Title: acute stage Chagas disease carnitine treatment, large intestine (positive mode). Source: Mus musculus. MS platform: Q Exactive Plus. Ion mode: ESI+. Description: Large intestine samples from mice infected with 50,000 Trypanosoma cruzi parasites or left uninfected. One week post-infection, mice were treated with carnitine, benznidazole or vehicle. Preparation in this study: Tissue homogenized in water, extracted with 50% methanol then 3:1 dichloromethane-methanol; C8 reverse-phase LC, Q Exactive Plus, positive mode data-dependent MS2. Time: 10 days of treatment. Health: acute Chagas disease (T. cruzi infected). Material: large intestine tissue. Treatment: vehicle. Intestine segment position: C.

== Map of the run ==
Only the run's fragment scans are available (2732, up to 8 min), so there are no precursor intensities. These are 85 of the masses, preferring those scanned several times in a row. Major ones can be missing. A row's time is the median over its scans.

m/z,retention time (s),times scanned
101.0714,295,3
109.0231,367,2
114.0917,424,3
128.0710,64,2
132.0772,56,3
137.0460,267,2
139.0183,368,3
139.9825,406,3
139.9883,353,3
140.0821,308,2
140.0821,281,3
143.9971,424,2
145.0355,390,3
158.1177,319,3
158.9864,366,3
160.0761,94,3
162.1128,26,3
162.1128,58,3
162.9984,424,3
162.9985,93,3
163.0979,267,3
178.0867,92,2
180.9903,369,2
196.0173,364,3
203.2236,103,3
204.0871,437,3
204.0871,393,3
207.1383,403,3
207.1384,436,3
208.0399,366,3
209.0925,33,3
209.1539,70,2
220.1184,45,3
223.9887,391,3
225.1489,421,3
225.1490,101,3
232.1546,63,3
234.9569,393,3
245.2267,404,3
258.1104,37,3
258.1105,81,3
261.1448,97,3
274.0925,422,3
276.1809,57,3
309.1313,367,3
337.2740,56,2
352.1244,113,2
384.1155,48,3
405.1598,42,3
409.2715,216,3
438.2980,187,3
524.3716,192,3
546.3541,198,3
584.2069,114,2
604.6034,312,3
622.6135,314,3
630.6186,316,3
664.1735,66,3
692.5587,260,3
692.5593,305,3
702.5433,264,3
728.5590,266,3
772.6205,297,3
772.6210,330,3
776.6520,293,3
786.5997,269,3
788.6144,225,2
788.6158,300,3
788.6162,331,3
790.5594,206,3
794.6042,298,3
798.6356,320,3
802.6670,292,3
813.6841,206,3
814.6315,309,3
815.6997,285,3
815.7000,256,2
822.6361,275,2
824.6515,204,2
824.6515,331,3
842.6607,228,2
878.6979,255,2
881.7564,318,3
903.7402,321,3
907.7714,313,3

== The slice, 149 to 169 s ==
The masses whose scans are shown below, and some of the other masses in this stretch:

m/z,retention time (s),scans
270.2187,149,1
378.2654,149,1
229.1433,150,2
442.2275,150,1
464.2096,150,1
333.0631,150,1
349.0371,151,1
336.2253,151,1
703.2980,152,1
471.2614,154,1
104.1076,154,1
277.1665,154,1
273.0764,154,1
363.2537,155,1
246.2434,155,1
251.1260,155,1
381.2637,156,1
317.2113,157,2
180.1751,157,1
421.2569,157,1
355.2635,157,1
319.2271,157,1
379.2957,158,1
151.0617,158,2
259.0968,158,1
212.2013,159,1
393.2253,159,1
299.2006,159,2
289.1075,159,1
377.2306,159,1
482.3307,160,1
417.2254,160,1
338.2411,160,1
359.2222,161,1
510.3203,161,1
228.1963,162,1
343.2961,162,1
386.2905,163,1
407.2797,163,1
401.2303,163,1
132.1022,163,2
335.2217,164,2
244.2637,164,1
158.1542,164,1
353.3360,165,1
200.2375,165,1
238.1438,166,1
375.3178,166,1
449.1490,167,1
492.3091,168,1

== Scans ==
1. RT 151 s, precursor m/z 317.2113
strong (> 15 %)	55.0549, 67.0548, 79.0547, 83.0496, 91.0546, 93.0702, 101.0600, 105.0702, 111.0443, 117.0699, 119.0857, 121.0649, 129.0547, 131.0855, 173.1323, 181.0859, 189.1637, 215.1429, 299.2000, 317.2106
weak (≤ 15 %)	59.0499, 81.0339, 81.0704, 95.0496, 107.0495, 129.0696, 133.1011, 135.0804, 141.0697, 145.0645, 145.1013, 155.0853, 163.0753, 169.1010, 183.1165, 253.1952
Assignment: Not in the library, but it fragments like a known compound (CCC=CCC(O)C=CC1C(O)CC2OC(=CCCCC(=O)O)CC21) offset by -34.0055 = -H2O2. 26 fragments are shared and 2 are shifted. Likely C20H28O3, observed as [M+H]+. Treat the relationship as a lead only.
Assigned peaks:
  55.0549 C4H7+
  67.0548 C5H7+
  79.0547 C6H7+
  81.0704 C6H9+
  83.0496 C5H7O+
  91.0546 C7H7+
  93.0702 C7H9+
  95.0496 C6H7O+
  101.0600 C5H9O2+
  105.0702 C8H9+
  111.0443 C6H7O2+
  117.0699 C9H9+
  119.0857 C9H11+ (C11H18O3 lost)
  121.0649 C8H9O+ (C12H20O2 lost)
  129.0547 C6H9O3+ (C14H20 lost)
  129.0696 C10H9+ (C10H20O3 lost)
  131.0855 C10H11+ (C10H18O3 lost)
  145.0645 C10H9O+ (C10H20O2 lost)
  163.0753 C10H11O2+ (C10H18O lost)
  169.1010 C13H13+ (C7H16O3 lost)
  181.0859 C10H13O3+ (C10H16 lost)
  299.2000 C20H27O2+ (H2O lost)
  317.2106 C20H29O3+ precursor

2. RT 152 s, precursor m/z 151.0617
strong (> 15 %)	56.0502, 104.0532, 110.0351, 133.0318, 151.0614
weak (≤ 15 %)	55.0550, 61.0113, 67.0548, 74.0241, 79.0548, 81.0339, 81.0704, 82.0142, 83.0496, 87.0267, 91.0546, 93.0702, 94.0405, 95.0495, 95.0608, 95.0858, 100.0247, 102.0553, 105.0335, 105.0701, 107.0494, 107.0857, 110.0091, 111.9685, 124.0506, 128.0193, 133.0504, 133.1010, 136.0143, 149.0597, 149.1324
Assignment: Composition C6H7N4O+; not identified further.

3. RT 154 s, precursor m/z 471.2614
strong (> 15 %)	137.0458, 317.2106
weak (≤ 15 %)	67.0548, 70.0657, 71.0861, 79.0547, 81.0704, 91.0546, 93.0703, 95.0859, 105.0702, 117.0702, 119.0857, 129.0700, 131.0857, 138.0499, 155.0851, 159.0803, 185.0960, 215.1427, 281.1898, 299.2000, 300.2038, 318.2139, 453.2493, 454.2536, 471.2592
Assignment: Low-mass fragments fit 91.0546 C7H7+. Ranked ion formulas (unconfirmed): C25H35N4O5+, score 0.23.

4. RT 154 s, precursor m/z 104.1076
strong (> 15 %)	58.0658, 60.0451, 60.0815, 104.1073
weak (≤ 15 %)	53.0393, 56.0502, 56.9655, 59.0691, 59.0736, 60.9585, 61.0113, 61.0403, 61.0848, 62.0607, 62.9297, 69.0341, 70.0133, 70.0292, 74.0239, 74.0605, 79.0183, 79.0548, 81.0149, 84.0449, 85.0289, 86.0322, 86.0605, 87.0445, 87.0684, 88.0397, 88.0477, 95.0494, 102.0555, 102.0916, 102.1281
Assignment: Tentative composition C5H14NO+.
Assigned peaks:
  53.0393 C4H5+
  56.0502 C3H6N+
  58.0658 C3H8N+ (C2H6O lost)
  60.0451 C2H6NO+ (C3H8 lost)
  60.0815 C3H10N+ (C2H4O lost)
  74.0605 C3H8NO+ (C2H6 lost)
  104.1073 C5H14NO+ precursor

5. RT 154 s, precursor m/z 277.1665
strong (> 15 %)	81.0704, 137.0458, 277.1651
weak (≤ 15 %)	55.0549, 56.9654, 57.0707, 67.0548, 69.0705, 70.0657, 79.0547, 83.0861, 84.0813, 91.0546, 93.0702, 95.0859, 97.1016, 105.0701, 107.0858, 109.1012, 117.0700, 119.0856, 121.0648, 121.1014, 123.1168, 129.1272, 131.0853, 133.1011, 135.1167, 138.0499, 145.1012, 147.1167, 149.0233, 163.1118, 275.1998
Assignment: Low-mass fragments fit 119.0856 C9H11+, 107.0858 C8H11+, 105.0701 C8H9+, 95.0859 C7H11+, 93.0702 C7H9+, 91.0546 C7H7+, 81.0704 C6H9+, 79.0547 C6H7+, 69.0705 C5H9+, 67.0548 C5H7+, 55.0549 C4H7+. Ranked ion formulas (unconfirmed): C14H21N4O2+, score 0.28.

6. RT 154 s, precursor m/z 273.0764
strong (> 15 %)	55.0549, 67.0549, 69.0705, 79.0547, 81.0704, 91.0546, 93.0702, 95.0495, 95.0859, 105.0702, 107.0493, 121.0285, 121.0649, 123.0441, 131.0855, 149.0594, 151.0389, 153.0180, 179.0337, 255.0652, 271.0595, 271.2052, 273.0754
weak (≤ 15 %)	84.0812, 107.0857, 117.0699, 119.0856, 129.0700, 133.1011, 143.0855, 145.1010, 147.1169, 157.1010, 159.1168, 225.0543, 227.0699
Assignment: Best formula C15H12O5 as [M+H]+; not identified further.
Assigned peaks:
  55.0549 C4H7+
  67.0549 C5H7+
  79.0547 C6H7+ (C9H6O5 lost)
  91.0546 C7H7+ (C8H6O5 lost)
  93.0702 C7H9+ (C8H4O5 lost)
  95.0495 C6H7O+ (C9H6O4 lost)
  105.0702 C8H9+ (C7H4O5 lost)
  107.0493 C7H7O+ (C8H6O4 lost)
  117.0699 C9H9+ (C6H4O5 lost)
  121.0285 C7H5O2+ (C8H8O3 lost)
  121.0649 C8H9O+ (C7H4O4 lost)
  123.0441 C7H7O2+ (C8H6O3 lost)
  129.0700 C10H9+ (C5H4O5 lost)
  143.0855 C11H11+ (C4H2O5 lost)
  149.0594 C9H9O2+ (C6H4O3 lost)
  151.0389 C8H7O3+ (C7H6O2 lost)
  153.0180 C7H5O4+ (C8H8O lost)
  157.1010 C12H13+ (C3O5 lost)
  179.0337 C9H7O4+ (C6H6O lost)
  225.0543 C14H9O3+ (CH4O2 lost)
  227.0699 C14H11O3+ (CH2O2 lost)
  255.0652 C15H11O4+ (H2O lost)
  273.0754 C15H13O5+ precursor

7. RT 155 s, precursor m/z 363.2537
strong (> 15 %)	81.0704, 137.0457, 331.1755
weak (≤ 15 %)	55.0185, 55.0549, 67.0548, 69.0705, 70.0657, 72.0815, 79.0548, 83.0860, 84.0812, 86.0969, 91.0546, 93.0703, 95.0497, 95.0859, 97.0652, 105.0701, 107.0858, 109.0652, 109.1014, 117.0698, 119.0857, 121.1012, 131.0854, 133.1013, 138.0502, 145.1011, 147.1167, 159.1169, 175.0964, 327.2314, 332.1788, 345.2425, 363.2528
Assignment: Composition C22H35O4+; not identified further.
Assigned peaks:
  55.0549 C4H7+
  67.0548 C5H7+
  69.0705 C5H9+
  79.0548 C6H7+
  81.0704 C6H9+
  83.0860 C6H11+
  91.0546 C7H7+
  93.0703 C7H9+
  95.0497 C6H7O+
  95.0859 C7H11+
  97.0652 C6H9O+
  105.0701 C8H9+
  107.0858 C8H11+
  109.1014 C8H13+
  117.0698 C9H9+
  119.0857 C9H11+
  121.1012 C9H13+
  131.0854 C10H11+
  133.1013 C10H13+
  145.1011 C11H13+
  147.1167 C11H15+
  159.1169 C12H15+
  327.2314 C22H31O2+ (2 H2O lost)
  345.2425 C22H33O3+ (H2O lost)
  363.2528 C22H35O4+ precursor

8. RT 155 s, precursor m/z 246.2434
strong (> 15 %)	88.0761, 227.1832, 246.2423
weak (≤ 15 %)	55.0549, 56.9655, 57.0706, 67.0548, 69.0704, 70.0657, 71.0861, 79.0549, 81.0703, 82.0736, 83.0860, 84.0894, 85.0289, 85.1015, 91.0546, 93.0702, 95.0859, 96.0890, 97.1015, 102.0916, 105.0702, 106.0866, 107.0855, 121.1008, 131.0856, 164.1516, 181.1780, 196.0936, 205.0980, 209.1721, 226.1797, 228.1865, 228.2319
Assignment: Composition C14H32NO2+; not identified further.
Assigned peaks:
  55.0549 C4H7+
  57.0706 C4H9+ (C10H23NO2 lost)
  67.0548 C5H7+
  69.0704 C5H9+
  71.0861 C5H11+ (C9H21NO2 lost)
  79.0549 C6H7+
  81.0703 C6H9+
  83.0860 C6H11+
  85.1015 C6H13+ (C8H19NO2 lost)
  93.0702 C7H9+
  95.0859 C7H11+
  97.1015 C7H13+
  107.0855 C8H11+
  121.1008 C9H13+
  228.2319 C14H30NO+ (H2O lost)
  246.2423 C14H32NO2+ precursor

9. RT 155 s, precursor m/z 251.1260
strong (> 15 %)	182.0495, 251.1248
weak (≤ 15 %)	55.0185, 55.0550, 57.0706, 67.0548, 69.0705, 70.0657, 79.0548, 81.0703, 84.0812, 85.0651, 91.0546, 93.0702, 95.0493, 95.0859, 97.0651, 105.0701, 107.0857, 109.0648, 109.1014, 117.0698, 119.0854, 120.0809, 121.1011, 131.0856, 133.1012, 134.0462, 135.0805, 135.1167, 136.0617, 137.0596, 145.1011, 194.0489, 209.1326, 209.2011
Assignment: Low-mass fragments fit 145.1011 C11H13+, 135.1167 C10H15+, 133.1012 C10H13+, 131.0856 C10H11+, 121.1011 C9H13+, 120.0809 C8H10N+, 119.0854 C9H11+, 117.0698 C9H9+, 109.1014 C8H13+, 107.0857 C8H11+, 105.0701 C8H9+, 97.0651 C6H9O+, 95.0859 C7H11+, 95.0493 C6H7O+, 93.0702 C7H9+, 85.0651 C5H9O+, 84.0812 C5H10N+, 81.0703 C6H9+, 79.0548 C6H7+, 70.0657 C4H8N+, 69.0705 C5H9+, 67.0548 C5H7+, 57.0706 C4H9+, 55.0550 C4H7+, 55.0185 C3H3O+. Commonly read as 120.0809 (phenylalanine immonium), 84.0812 (lysine or pipecolate immonium), 70.0657 (proline immonium), though other structures fit.

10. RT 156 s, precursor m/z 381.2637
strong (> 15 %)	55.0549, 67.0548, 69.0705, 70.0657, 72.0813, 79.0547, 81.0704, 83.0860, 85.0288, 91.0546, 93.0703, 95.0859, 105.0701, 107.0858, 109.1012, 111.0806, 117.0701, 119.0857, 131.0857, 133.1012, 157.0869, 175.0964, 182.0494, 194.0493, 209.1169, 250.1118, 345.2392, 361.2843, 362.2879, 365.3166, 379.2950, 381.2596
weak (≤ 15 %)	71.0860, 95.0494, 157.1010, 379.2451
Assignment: Low-mass fragments fit 157.1010 C12H13+, 157.0869 C8H13O3+, 133.1012 C10H13+, 131.0857 C10H11+, 119.0857 C9H11+, 117.0701 C9H9+, 111.0806 C7H11O+, 109.1012 C8H13+, 107.0858 C8H11+, 105.0701 C8H9+, 95.0859 C7H11+, 95.0494 C6H7O+, 93.0703 C7H9+, 91.0546 C7H7+, 85.0288 C4H5O2+, 83.0860 C6H11+, 81.0704 C6H9+, 79.0547 C6H7+, 72.0813 C4H10N+, 71.0860 C5H11+, 70.0657 C4H8N+, 69.0705 C5H9+, 67.0548 C5H7+, 55.0549 C4H7+. Commonly read as 91.0546 (benzyl or tropylium), 70.0657 (proline immonium), though other structures fit.

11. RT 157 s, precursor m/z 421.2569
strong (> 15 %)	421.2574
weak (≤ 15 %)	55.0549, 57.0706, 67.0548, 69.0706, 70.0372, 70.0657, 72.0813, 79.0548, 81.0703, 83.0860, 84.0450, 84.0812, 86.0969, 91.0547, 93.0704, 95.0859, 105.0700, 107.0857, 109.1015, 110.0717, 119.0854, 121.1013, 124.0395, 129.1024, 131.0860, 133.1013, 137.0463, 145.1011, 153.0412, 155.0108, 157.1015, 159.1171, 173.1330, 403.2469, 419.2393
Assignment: Neutral losses: H2O to 403.2469. Low-mass fragments fit 173.1330 C13H17+, 159.1171 C12H15+, 157.1015 C12H13+, 145.1011 C11H13+, 137.0463 C5H5N4O+, 133.1013 C10H13+, 131.0860 C10H11+, 129.1024 C6H13N2O+, 124.0395 C6H6NO2+, 121.1013 C9H13+, 119.0854 C9H11+, 109.1015 C8H13+, 107.0857 C8H11+, 105.0700 C8H9+, 95.0859 C7H11+, 93.0704 C7H9+, 91.0547 C7H7+, 86.0969 C5H12N+, 84.0812 C5H10N+, 84.0450 C4H6NO+, 83.0860 C6H11+, 81.0703 C6H9+, 79.0548 C6H7+, 72.0813 C4H10N+, 70.0657 C4H8N+, 69.0706 C5H9+, 67.0548 C5H7+, 57.0706 C4H9+, 55.0549 C4H7+. Commonly read as 91.0547 (benzyl or tropylium), 86.0969 (leucine or isoleucine immonium), 84.0812 (lysine or pipecolate immonium), though other structures fit. Ranked ion formulas (unconfirmed): C20H33N6O4+, score 0.17.

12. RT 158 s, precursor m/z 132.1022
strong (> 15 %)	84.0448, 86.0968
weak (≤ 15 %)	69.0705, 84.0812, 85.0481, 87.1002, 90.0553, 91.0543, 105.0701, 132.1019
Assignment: Tentatively Leucine, CC(C)CC(N)C(=O)O or a related isomer (C6H13NO2, [M+H]+).
Assigned peaks:
  69.0705 C5H9+ (CH5NO2 lost)
  84.0448 C4H6NO+
  86.0968 C5H12N+ (CH2O2 lost)
  90.0553 C3H8NO2+ (C3H6 lost)
  132.1019 C6H14NO2+ precursor

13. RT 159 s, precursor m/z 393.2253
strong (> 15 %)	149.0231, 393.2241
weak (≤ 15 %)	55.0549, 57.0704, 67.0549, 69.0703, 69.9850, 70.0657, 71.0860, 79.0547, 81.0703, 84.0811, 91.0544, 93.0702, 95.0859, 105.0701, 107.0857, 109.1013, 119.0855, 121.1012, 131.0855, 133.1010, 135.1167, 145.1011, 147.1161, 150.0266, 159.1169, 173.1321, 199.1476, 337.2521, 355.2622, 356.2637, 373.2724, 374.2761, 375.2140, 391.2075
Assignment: Tentative composition C20H34NaO6+. Another ion of the same compound would help confirm this.
Assigned peaks:
  55.0549 C4H7+
  57.0704 C4H9+
  67.0549 C5H7+
  69.0703 C5H9+
  71.0860 C5H11+
  79.0547 C6H7+
  81.0703 C6H9+
  91.0544 C7H7+
  93.0702 C7H9+
  95.0859 C7H11+
  105.0701 C8H9+
  107.0857 C8H11+
  109.1013 C8H13+
  119.0855 C9H11+
  121.1012 C9H13+
  131.0855 C10H11+
  133.1010 C10H13+
  135.1167 C10H15+
  145.1011 C11H13+
  149.0231 C8H5O3+
  159.1169 C12H15+
  173.1321 C13H17+
  375.2140 C20H32NaO5+ (H2O lost)
  393.2241 C20H34NaO6+ precursor

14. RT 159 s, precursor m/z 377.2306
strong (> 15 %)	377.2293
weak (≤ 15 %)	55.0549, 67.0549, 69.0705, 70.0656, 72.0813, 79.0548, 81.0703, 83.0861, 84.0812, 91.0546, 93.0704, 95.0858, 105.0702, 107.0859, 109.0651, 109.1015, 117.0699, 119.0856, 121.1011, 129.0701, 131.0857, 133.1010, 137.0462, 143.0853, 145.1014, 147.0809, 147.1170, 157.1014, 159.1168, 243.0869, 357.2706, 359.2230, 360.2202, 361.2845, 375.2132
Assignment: Low-mass fragments fit 159.1168 C12H15+, 157.1014 C12H13+, 147.1170 C11H15+, 145.1014 C11H13+, 143.0853 C11H11+, 137.0462 C5H5N4O+, 133.1010 C10H13+, 131.0857 C10H11+, 129.0701 C10H9+, 121.1011 C9H13+, 119.0856 C9H11+, 117.0699 C9H9+, 109.1015 C8H13+, 109.0651 C7H9O+, 107.0859 C8H11+, 105.0702 C8H9+, 95.0858 C7H11+, 93.0704 C7H9+, 91.0546 C7H7+, 84.0812 C5H10N+, 83.0861 C6H11+, 81.0703 C6H9+, 79.0548 C6H7+, 72.0813 C4H10N+, 70.0656 C4H8N+, 69.0705 C5H9+, 67.0549 C5H7+, 55.0549 C4H7+. Commonly read as 91.0546 (benzyl or tropylium), 84.0812 (lysine or pipecolate immonium), 70.0656 (proline immonium), though other structures fit. Ranked ion formulas (unconfirmed): C18H29N6O3+, score 0.36.

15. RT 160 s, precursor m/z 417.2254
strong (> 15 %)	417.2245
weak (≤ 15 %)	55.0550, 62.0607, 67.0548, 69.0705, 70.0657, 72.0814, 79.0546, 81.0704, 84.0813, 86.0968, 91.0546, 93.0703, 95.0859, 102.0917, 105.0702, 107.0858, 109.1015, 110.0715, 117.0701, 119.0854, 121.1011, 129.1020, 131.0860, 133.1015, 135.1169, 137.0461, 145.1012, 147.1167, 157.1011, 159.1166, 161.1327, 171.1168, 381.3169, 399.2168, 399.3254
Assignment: Neutral losses: H2O to 399.2168. Low-mass fragments fit 171.1168 C13H15+, 161.1327 C12H17+, 159.1166 C12H15+, 157.1011 C12H13+, 147.1167 C11H15+, 145.1012 C11H13+, 137.0461 C5H5N4O+, 135.1169 C10H15+, 133.1015 C10H13+, 131.0860 C10H11+, 121.1011 C9H13+, 119.0854 C9H11+, 117.0701 C9H9+, 110.0715 C5H8N3+, 109.1015 C8H13+, 107.0858 C8H11+, 105.0702 C8H9+, 102.0917 C5H12NO+, 95.0859 C7H11+, 93.0703 C7H9+, 91.0546 C7H7+, 86.0968 C5H12N+, 84.0813 C5H10N+, 81.0704 C6H9+, 79.0546 C6H7+, 72.0814 C4H10N+, 70.0657 C4H8N+, 69.0705 C5H9+, 67.0548 C5H7+, 62.0607 C2H8NO+, 55.0550 C4H7+. Commonly read as 110.0715 (histidine immonium), 91.0546 (benzyl or tropylium), 86.0968 (leucine or isoleucine immonium), though other structures fit. Ranked ion formulas (unconfirmed): C20H29N6O4+, score 0.28.

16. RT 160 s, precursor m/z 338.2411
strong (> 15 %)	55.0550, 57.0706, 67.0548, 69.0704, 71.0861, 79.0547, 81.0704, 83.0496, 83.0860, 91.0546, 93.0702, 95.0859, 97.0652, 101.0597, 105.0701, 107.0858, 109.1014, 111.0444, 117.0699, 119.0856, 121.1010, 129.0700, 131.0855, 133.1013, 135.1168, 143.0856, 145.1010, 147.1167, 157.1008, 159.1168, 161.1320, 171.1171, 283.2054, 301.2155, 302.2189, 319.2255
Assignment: Likely formula C20H32O4 ([M+H]+, ion C20H33O4+). What was isolated is the M+1 isotope of that ion.

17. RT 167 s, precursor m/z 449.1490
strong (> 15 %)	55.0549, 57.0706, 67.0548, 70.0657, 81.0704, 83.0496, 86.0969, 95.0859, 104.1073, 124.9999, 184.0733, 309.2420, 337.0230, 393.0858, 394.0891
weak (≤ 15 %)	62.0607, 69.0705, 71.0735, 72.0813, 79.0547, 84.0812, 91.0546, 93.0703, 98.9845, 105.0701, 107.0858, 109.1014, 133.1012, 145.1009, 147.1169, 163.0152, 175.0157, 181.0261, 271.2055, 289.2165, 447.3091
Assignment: Neutral losses: C4H8 to 393.0858. Low-mass fragments fit 147.1169 C11H15+, 145.1009 C11H13+, 133.1012 C10H13+, 109.1014 C8H13+, 107.0858 C8H11+, 105.0701 C8H9+, 104.1073 C5H14NO+, 95.0859 C7H11+, 93.0703 C7H9+, 91.0546 C7H7+, 86.0969 C5H12N+, 84.0812 C5H10N+, 83.0496 C5H7O+, 81.0704 C6H9+, 79.0547 C6H7+, 72.0813 C4H10N+, 70.0657 C4H8N+, 69.0705 C5H9+, 67.0548 C5H7+, 62.0607 C2H8NO+, 57.0706 C4H9+, 55.0549 C4H7+. Commonly read as 104.1073 (choline), 70.0657 (proline immonium), though other structures fit. Ranked ion formulas (unconfirmed): C21H26N2O7P+, score 0.09.

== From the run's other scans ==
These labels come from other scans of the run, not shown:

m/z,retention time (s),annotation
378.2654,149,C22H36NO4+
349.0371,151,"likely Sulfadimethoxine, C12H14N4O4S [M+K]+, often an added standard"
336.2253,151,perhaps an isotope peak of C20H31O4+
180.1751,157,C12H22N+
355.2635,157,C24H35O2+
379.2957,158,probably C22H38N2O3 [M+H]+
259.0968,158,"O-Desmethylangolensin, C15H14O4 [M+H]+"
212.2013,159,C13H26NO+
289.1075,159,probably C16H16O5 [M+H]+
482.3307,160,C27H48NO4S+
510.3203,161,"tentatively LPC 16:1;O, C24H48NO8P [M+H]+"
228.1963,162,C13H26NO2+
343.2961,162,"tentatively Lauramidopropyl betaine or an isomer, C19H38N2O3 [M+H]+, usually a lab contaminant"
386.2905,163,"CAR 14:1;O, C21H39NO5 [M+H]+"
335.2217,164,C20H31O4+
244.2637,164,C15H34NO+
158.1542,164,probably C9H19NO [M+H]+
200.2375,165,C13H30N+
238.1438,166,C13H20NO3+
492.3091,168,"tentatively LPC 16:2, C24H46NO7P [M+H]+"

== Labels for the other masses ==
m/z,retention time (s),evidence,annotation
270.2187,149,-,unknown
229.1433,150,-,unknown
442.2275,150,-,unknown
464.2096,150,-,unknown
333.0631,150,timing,"probably [M+Na]+ of the molecule that gives 349.0371 (likely Sulfadimethoxine), often an added standard"
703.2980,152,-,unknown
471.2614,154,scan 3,unknown
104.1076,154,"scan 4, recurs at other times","tentatively C5H14NO+ (perhaps background, or a peak's tail)"
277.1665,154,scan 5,unknown
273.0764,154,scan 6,probably C15H12O5 [M+H]+
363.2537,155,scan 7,C22H35O4+
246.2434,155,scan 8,C14H32NO2+
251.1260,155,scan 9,unknown
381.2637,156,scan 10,unknown
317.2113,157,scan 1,probably C20H28O3 [M+H]+
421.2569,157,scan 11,unknown
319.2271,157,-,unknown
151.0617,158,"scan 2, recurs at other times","probably C6H7N4O+ (perhaps background, or a peak's tail)"
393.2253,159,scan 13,tentatively C20H34NaO6+
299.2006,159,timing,probably [M+H-H2O]+ of the molecule that gives 317.2113 (C20H28O3)
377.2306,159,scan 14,unknown
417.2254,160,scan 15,unknown
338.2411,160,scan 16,perhaps an isotope peak of C20H33O4+
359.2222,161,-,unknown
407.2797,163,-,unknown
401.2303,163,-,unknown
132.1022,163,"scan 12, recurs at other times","tentatively Leucine or an isomer, C6H13NO2 [M+H]+ (perhaps background, or a peak's tail)"
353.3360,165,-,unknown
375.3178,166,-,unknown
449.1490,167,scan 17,unknown

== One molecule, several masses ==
- At 151 s, 2 masses probably come from one molecule, likely Sulfadimethoxine (C12H14N4O4S), often an added standard: 349.0371 [M+K]+ and 333.0631 [M+Na]+.
- At 157 s, 2 masses probably come from one molecule, C20H28O3: 317.2113 [M+H]+ and 299.2006 [M+H-H2O]+.